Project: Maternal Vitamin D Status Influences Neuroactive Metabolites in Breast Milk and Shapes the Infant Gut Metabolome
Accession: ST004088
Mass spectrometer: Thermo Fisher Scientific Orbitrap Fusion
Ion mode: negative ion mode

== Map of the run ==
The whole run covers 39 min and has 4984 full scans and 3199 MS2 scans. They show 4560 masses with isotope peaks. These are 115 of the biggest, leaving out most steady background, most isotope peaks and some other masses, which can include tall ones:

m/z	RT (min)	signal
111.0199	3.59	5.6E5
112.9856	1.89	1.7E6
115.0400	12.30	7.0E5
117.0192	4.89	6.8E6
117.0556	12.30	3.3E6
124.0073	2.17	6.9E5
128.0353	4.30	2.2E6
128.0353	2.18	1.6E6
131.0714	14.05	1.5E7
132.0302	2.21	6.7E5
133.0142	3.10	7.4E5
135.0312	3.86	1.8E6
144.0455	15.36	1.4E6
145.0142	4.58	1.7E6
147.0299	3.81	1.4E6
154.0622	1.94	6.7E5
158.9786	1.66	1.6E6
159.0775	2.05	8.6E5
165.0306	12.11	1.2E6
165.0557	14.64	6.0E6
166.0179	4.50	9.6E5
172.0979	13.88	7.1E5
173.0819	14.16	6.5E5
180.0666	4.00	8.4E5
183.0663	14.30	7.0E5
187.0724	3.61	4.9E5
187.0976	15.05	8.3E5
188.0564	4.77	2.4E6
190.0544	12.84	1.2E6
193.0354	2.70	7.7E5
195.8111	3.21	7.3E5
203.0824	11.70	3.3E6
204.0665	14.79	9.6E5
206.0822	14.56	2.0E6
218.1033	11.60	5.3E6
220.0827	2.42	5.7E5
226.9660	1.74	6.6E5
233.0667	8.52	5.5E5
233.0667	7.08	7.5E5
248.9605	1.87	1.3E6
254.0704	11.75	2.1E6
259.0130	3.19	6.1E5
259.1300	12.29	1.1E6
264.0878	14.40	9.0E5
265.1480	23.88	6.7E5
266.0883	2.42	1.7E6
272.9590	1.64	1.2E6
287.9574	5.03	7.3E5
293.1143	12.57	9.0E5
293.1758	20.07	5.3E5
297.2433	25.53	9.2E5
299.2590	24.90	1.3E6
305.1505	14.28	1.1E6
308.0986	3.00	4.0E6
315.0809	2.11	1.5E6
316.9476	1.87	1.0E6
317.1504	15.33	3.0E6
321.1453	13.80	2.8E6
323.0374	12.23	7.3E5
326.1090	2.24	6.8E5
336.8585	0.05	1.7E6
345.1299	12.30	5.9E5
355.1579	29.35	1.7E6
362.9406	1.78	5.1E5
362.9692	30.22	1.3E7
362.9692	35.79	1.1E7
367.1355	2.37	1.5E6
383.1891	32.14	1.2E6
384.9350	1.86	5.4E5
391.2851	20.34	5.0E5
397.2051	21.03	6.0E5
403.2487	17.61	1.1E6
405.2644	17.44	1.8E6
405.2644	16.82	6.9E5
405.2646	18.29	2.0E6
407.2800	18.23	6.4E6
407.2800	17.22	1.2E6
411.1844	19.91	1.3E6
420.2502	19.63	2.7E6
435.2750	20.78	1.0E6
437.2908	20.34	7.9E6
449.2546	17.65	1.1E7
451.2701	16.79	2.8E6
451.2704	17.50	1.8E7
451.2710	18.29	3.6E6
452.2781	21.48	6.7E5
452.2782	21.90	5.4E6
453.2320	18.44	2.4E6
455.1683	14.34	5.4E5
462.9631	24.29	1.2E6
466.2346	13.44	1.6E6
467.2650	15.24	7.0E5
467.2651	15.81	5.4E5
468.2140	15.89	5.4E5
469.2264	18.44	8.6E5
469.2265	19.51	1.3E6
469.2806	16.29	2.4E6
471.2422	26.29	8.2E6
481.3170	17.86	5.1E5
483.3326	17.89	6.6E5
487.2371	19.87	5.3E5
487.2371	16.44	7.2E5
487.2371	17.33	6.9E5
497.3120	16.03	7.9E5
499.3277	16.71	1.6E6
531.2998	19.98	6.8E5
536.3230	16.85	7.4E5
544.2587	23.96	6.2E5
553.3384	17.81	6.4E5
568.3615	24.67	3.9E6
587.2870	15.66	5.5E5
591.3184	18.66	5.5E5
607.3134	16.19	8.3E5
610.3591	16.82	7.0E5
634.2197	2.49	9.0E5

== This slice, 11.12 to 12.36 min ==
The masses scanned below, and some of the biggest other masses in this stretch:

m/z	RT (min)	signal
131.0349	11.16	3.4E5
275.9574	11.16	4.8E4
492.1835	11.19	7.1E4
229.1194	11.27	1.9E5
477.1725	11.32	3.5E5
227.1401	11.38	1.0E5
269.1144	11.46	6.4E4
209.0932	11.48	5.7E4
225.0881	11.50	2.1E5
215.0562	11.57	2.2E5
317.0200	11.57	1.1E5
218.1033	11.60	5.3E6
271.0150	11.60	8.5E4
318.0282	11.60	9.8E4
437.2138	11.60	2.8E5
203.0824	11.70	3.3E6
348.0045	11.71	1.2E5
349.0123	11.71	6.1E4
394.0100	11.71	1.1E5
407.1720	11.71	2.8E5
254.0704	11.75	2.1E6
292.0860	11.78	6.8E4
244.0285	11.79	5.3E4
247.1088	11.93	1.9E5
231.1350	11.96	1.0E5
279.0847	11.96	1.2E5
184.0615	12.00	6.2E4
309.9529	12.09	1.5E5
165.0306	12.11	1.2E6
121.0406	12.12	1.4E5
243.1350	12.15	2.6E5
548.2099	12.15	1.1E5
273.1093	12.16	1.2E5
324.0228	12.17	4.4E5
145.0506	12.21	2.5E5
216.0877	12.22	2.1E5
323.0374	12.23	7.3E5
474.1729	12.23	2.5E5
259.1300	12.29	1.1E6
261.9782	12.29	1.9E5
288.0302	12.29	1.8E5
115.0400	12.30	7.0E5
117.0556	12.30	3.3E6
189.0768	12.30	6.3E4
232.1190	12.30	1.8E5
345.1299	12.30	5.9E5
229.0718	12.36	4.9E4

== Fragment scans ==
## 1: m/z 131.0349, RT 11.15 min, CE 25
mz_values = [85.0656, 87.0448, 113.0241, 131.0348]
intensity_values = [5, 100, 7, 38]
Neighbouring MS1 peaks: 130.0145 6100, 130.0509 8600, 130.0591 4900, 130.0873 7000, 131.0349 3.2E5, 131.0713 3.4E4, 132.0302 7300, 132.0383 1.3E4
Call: [M-H]- of C5H8O4; best candidate, uncertain: Glutaric acid, O=C(O)CCCC(=O)O.
Fragment ions:
  m/z 131.0348 precursor
  m/z 113.0241 C5H5O3- (H2O lost)
  m/z 87.0448 C4H7O2- (CO2 lost)
Candidates for C5H8O4 [M-H]-, with the chance of each:
  Glutaric acid, O=C(O)CCCC(=O)O 64%
  Methylsuccinic acid, CC(CC(=O)O)C(=O)O 4%
  2-hydroxy-2-methyl-3-oxobutanoic acid, CC(=O)C(C)(O)C(=O)O 3%
  not listed 29%

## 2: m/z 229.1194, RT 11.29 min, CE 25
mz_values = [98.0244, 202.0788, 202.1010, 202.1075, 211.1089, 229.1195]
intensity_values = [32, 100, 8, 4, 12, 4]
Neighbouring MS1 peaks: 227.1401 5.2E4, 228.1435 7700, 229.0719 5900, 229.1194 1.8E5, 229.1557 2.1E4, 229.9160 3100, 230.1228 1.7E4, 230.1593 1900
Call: Neutral losses: H2O to 211.1089.

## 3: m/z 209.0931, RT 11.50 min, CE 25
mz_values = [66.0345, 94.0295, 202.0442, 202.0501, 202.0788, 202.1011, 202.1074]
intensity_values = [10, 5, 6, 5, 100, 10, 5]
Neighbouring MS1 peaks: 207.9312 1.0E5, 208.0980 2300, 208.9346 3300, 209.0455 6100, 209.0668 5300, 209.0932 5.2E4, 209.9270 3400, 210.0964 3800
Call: No confident match or formula.

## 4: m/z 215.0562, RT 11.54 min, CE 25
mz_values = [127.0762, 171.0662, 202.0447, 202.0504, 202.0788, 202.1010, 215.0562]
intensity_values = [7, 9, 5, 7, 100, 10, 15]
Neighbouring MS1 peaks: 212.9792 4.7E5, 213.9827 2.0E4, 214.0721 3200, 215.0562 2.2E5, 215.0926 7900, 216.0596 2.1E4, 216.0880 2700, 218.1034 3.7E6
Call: Likely formula C9H12O6 ([M-H]-, ion C9H11O6-). Much of the strong signal is not assigned to this ion.

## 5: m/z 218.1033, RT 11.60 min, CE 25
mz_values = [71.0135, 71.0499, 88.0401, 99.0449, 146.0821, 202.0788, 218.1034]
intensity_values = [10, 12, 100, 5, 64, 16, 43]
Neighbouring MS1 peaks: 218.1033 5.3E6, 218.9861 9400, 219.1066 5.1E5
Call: [M-H]-, C9H17NO5, CC(C)(CO)C(O)C(=O)NCCC(=O)O, pantothenic acid [level 2].
Fragment ions:
  m/z 218.1034 precursor
  m/z 146.0821 C6H12NO3- (C3H4O2 lost)
  m/z 99.0449 C5H7O2- (C4H9NO3 lost)
  m/z 88.0401 C3H6NO2- (C6H10O3 lost)
  m/z 71.0499 C4H7O- (C5H9NO4 lost)
  m/z 71.0135 C3H3O2- (C6H13NO3 lost)

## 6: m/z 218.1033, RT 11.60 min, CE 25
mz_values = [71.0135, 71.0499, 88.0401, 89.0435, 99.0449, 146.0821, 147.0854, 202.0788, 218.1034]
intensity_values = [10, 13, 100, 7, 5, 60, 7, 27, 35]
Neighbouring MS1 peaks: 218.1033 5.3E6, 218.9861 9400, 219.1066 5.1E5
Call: Putatively pantothenic acid (C9H17NO5, [M-H]-): CC(C)(CO)C(O)C(=O)NCCC(=O)O. Belongs to Organic oxygen compounds > Organooxygen compounds.
Fragment ions:
  m/z 218.1034 precursor
  m/z 146.0821 C6H12NO3- (C3H4O2 lost)
  m/z 99.0449 C5H7O2- (C4H9NO3 lost)
  m/z 88.0401 C3H6NO2- (C6H10O3 lost)
  m/z 71.0499 C4H7O- (C5H9NO4 lost)
  m/z 71.0135 C3H3O2- (C6H13NO3 lost)

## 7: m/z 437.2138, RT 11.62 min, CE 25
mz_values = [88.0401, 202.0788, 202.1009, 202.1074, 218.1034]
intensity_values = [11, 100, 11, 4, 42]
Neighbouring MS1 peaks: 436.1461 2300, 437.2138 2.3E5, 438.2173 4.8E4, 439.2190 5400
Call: Appears at about the same time as scan 5, and together they fit one molecule, C9H17NO5, as [M-H]- there and [2M-H]- here. That would make the ion C18H33N2O10-.
Fragment ions:
  m/z 218.1034 C9H16NO5-
  m/z 88.0401 C3H6NO2-

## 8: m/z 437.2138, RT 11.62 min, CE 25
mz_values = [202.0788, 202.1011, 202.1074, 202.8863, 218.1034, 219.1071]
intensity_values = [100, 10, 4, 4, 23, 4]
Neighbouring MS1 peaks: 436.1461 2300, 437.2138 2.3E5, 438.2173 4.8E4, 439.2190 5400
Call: Comes out with scan 5, and together they fit one molecule, C9H17NO5, as [M-H]- there and [2M-H]- here. That would make the ion C18H33N2O10-.
Fragment ions:
  m/z 218.1034 C9H16NO5-

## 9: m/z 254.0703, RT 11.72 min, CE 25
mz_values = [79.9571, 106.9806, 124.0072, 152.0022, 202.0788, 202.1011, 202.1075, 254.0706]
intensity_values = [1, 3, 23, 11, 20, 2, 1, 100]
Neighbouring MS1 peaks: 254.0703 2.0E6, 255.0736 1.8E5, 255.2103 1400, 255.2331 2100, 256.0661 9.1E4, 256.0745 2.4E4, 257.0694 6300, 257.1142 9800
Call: [M-H]- of C8H17NO6S; best candidate, uncertain: CC(C)(CO)C(O)C(=O)NCCS(=O)(=O)O.
Fragment ions:
  m/z 254.0706 precursor
  m/z 152.0022 C3H6NO4S- (C5H10O2 lost)
  m/z 124.0072 C2H6NO3S- (C6H10O3 lost)
  m/z 106.9806 C2H3O3S- (C6H13NO3 lost)
Candidates for C8H17NO6S [M-H]-, with the chance of each:
  CC(C)(CO)C(O)C(=O)NCCS(=O)(=O)O 50%
  not listed 50%

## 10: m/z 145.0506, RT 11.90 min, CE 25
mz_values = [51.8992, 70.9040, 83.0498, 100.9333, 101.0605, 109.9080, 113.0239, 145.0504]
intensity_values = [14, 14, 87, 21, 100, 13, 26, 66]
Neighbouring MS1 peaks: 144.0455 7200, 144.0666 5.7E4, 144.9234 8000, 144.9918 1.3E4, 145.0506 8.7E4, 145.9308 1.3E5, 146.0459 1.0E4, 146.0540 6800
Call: Composition C6H9O4-; not identified further. Likely class: Fatty Acyls.
Fragment ions:
  m/z 145.0504 precursor
  m/z 113.0239 C5H5O3- (CH4O lost)
  m/z 101.0605 C5H9O2- (CO2 lost)
  m/z 83.0498 C5H7O- (CH2O3 lost)

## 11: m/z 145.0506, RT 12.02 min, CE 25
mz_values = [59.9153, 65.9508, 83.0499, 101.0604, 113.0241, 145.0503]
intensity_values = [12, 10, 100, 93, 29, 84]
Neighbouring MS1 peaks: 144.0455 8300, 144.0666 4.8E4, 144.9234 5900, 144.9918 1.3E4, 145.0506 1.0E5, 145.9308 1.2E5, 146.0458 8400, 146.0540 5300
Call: Composition C6H9O4-; not identified further.
Fragment ions:
  m/z 145.0503 precursor
  m/z 113.0241 C5H5O3- (CH4O lost)
  m/z 101.0604 C5H9O2- (CO2 lost)
  m/z 83.0499 C5H7O- (CH2O3 lost)

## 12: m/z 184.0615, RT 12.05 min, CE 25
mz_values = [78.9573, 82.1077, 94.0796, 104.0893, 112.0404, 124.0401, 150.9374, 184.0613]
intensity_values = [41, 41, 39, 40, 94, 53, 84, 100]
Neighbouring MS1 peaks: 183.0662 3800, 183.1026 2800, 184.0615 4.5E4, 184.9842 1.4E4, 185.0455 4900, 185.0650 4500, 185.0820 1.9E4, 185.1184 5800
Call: Tentative composition C8H10NO4-.

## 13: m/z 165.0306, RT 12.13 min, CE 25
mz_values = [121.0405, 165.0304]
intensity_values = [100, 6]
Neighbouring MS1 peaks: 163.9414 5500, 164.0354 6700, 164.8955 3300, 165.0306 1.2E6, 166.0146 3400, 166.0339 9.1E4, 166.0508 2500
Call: Likely formula C7H6N2O3 ([M-H]-, ion C7H5N2O3-).
Fragment ions:
  m/z 165.0304 precursor
  m/z 121.0405 C6H5N2O- (CO2 lost)

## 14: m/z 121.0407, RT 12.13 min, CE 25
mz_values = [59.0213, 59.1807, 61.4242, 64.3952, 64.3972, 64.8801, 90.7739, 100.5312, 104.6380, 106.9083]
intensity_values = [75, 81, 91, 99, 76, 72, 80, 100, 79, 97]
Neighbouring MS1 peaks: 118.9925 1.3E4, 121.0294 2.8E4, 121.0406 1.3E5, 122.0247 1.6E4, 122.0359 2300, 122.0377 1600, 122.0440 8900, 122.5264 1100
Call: Elutes with scan 13, whose fragments include this mass, so it may be a piece broken off in the ion source. Without that clue: Composition C6H5N2O-; not identified further. May be an in-source fragment.

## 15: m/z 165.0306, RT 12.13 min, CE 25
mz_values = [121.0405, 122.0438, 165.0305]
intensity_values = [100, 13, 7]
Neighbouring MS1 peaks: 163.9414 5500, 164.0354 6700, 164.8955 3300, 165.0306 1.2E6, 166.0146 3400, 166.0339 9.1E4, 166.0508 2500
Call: Likely formula C7H6N2O3 ([M-H]-, ion C7H5N2O3-).
Fragment ions:
  m/z 165.0305 precursor
  m/z 121.0405 C6H5N2O- (CO2 lost)

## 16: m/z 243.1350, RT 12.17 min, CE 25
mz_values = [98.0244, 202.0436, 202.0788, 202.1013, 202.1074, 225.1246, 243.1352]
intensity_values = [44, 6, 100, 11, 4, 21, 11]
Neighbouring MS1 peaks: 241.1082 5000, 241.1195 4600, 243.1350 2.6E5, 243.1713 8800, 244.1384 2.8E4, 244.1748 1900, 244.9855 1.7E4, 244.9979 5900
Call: Neutral losses: H2O to 225.1246.

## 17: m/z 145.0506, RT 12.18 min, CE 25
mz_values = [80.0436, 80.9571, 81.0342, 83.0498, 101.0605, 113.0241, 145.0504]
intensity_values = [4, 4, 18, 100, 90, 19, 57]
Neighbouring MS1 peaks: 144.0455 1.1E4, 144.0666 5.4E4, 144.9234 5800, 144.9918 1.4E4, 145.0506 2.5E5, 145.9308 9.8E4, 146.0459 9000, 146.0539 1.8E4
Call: Composition C6H9O4-; not identified further. Likely class: Fatty Acyls.
Fragment ions:
  m/z 145.0504 precursor
  m/z 113.0241 C5H5O3- (CH4O lost)
  m/z 101.0605 C5H9O2- (CO2 lost)
  m/z 83.0498 C5H7O- (CH2O3 lost)
  m/z 81.0342 C5H5O- (CH2O2 + H2O lost)

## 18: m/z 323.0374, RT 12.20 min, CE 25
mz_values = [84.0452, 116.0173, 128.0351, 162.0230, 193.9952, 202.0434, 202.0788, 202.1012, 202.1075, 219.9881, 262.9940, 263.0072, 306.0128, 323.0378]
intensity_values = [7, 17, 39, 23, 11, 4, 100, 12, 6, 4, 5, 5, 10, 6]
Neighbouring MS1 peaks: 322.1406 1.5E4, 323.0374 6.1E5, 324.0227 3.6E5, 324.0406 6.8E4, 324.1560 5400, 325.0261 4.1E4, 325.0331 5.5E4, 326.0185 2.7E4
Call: Composition C10H15N2O6S2-; not identified further.

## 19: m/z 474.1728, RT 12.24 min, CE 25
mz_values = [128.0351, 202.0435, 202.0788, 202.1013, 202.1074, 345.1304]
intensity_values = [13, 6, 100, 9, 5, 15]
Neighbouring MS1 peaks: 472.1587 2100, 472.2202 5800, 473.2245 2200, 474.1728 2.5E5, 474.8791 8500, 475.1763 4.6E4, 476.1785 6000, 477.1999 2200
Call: Neutral losses: C5H7NO3 to 345.1304.

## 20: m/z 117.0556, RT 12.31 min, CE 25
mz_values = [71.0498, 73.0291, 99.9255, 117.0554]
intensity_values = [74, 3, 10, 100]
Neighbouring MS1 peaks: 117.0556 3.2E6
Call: Composition C5H9O3-; not identified further.
Fragment ions:
  m/z 117.0554 precursor
  m/z 73.0291 C3H5O2- (C2H4O lost)
  m/z 71.0498 C4H7O- (CH2O2 lost)

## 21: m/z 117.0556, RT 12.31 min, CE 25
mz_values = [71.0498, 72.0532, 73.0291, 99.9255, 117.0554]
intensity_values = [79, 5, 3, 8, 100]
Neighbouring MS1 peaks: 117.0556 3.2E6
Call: Composition C5H9O3-; not identified further. Likely class: Fatty Acyls.
Fragment ions:
  m/z 117.0554 precursor
  m/z 73.0291 C3H5O2- (C2H4O lost)
  m/z 71.0498 C4H7O- (CH2O2 lost)

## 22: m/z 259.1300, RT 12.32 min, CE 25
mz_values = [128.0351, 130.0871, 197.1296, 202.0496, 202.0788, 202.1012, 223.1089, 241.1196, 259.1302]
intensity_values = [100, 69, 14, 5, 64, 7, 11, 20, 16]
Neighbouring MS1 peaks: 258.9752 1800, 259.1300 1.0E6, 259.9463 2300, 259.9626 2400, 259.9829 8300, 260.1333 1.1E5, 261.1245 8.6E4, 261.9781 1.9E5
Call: Composition C11H19N2O5-; not identified further. Likely class: Carboxylic acids and derivatives.
Fragment ions:
  m/z 259.1302 precursor
  m/z 241.1196 C11H17N2O4- (H2O lost)
  m/z 223.1089 C11H15N2O3- (2 H2O lost)
  m/z 197.1296 C10H17N2O2- (CH2O3 lost)
  m/z 130.0871 C6H12NO2- (C5H7NO3 lost)
  m/z 128.0351 C5H6NO3- (C6H13NO2 lost)

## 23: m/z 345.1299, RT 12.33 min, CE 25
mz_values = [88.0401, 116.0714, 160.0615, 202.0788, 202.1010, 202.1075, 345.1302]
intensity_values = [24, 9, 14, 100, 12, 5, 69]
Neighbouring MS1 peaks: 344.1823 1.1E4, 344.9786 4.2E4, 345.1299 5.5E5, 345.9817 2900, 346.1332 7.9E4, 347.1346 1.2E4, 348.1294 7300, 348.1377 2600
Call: Unknown.

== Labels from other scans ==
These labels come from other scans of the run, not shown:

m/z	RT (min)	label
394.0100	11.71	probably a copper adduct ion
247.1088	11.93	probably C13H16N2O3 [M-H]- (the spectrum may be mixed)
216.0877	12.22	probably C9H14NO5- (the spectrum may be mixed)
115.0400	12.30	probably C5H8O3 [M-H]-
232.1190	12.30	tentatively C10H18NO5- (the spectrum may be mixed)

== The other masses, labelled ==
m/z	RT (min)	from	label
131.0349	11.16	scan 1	tentatively Glutaric acid, C5H8O4 [M-H]-
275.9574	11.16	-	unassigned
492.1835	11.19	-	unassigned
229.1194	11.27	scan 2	unassigned
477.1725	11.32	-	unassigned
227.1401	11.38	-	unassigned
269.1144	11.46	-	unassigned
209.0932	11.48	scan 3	unassigned
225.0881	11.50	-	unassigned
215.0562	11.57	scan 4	probably C9H12O6 [M-H]- (the spectrum may be mixed)
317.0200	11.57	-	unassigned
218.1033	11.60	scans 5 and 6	putatively pantothenic acid, C9H17NO5 [M-H]-
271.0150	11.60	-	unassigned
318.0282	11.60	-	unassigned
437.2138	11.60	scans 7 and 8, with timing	probably [2M-H]- of the molecule that gives 218.1033 (putatively pantothenic acid)
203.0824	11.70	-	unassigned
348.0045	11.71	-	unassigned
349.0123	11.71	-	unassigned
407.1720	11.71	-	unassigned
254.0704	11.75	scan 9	tentatively CC(C)(CO)C(O)C(=O)NCCS(=O)(=O)O, C8H17NO6S [M-H]-
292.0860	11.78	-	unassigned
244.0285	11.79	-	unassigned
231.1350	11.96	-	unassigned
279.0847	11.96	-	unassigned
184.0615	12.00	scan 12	tentatively C8H10NO4-
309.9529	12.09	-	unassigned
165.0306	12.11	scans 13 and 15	probably C7H6N2O3 [M-H]-
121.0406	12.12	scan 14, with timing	C6H5N2O-, probably an in-source fragment of the molecule that gives 165.0306 (C7H6N2O3)
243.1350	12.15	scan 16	unassigned
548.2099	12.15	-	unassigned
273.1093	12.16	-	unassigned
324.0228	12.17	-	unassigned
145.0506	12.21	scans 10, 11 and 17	C6H9O4-
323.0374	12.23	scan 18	probably C10H15N2O6S2-
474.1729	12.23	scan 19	unassigned
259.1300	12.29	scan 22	C11H19N2O5-
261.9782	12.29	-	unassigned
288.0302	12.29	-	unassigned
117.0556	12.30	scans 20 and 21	C5H9O3-
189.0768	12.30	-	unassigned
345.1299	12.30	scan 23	unassigned
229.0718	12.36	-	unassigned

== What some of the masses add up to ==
- At 11.60 min, 2 masses probably come from one molecule, putatively pantothenic acid (C9H17NO5): 218.1033 [M-H]- and 437.2138 [2M-H]-.
- At 12.11 min, 2 masses probably come from one molecule, C7H6N2O3: 165.0306 [M-H]- and 121.0406 fragment.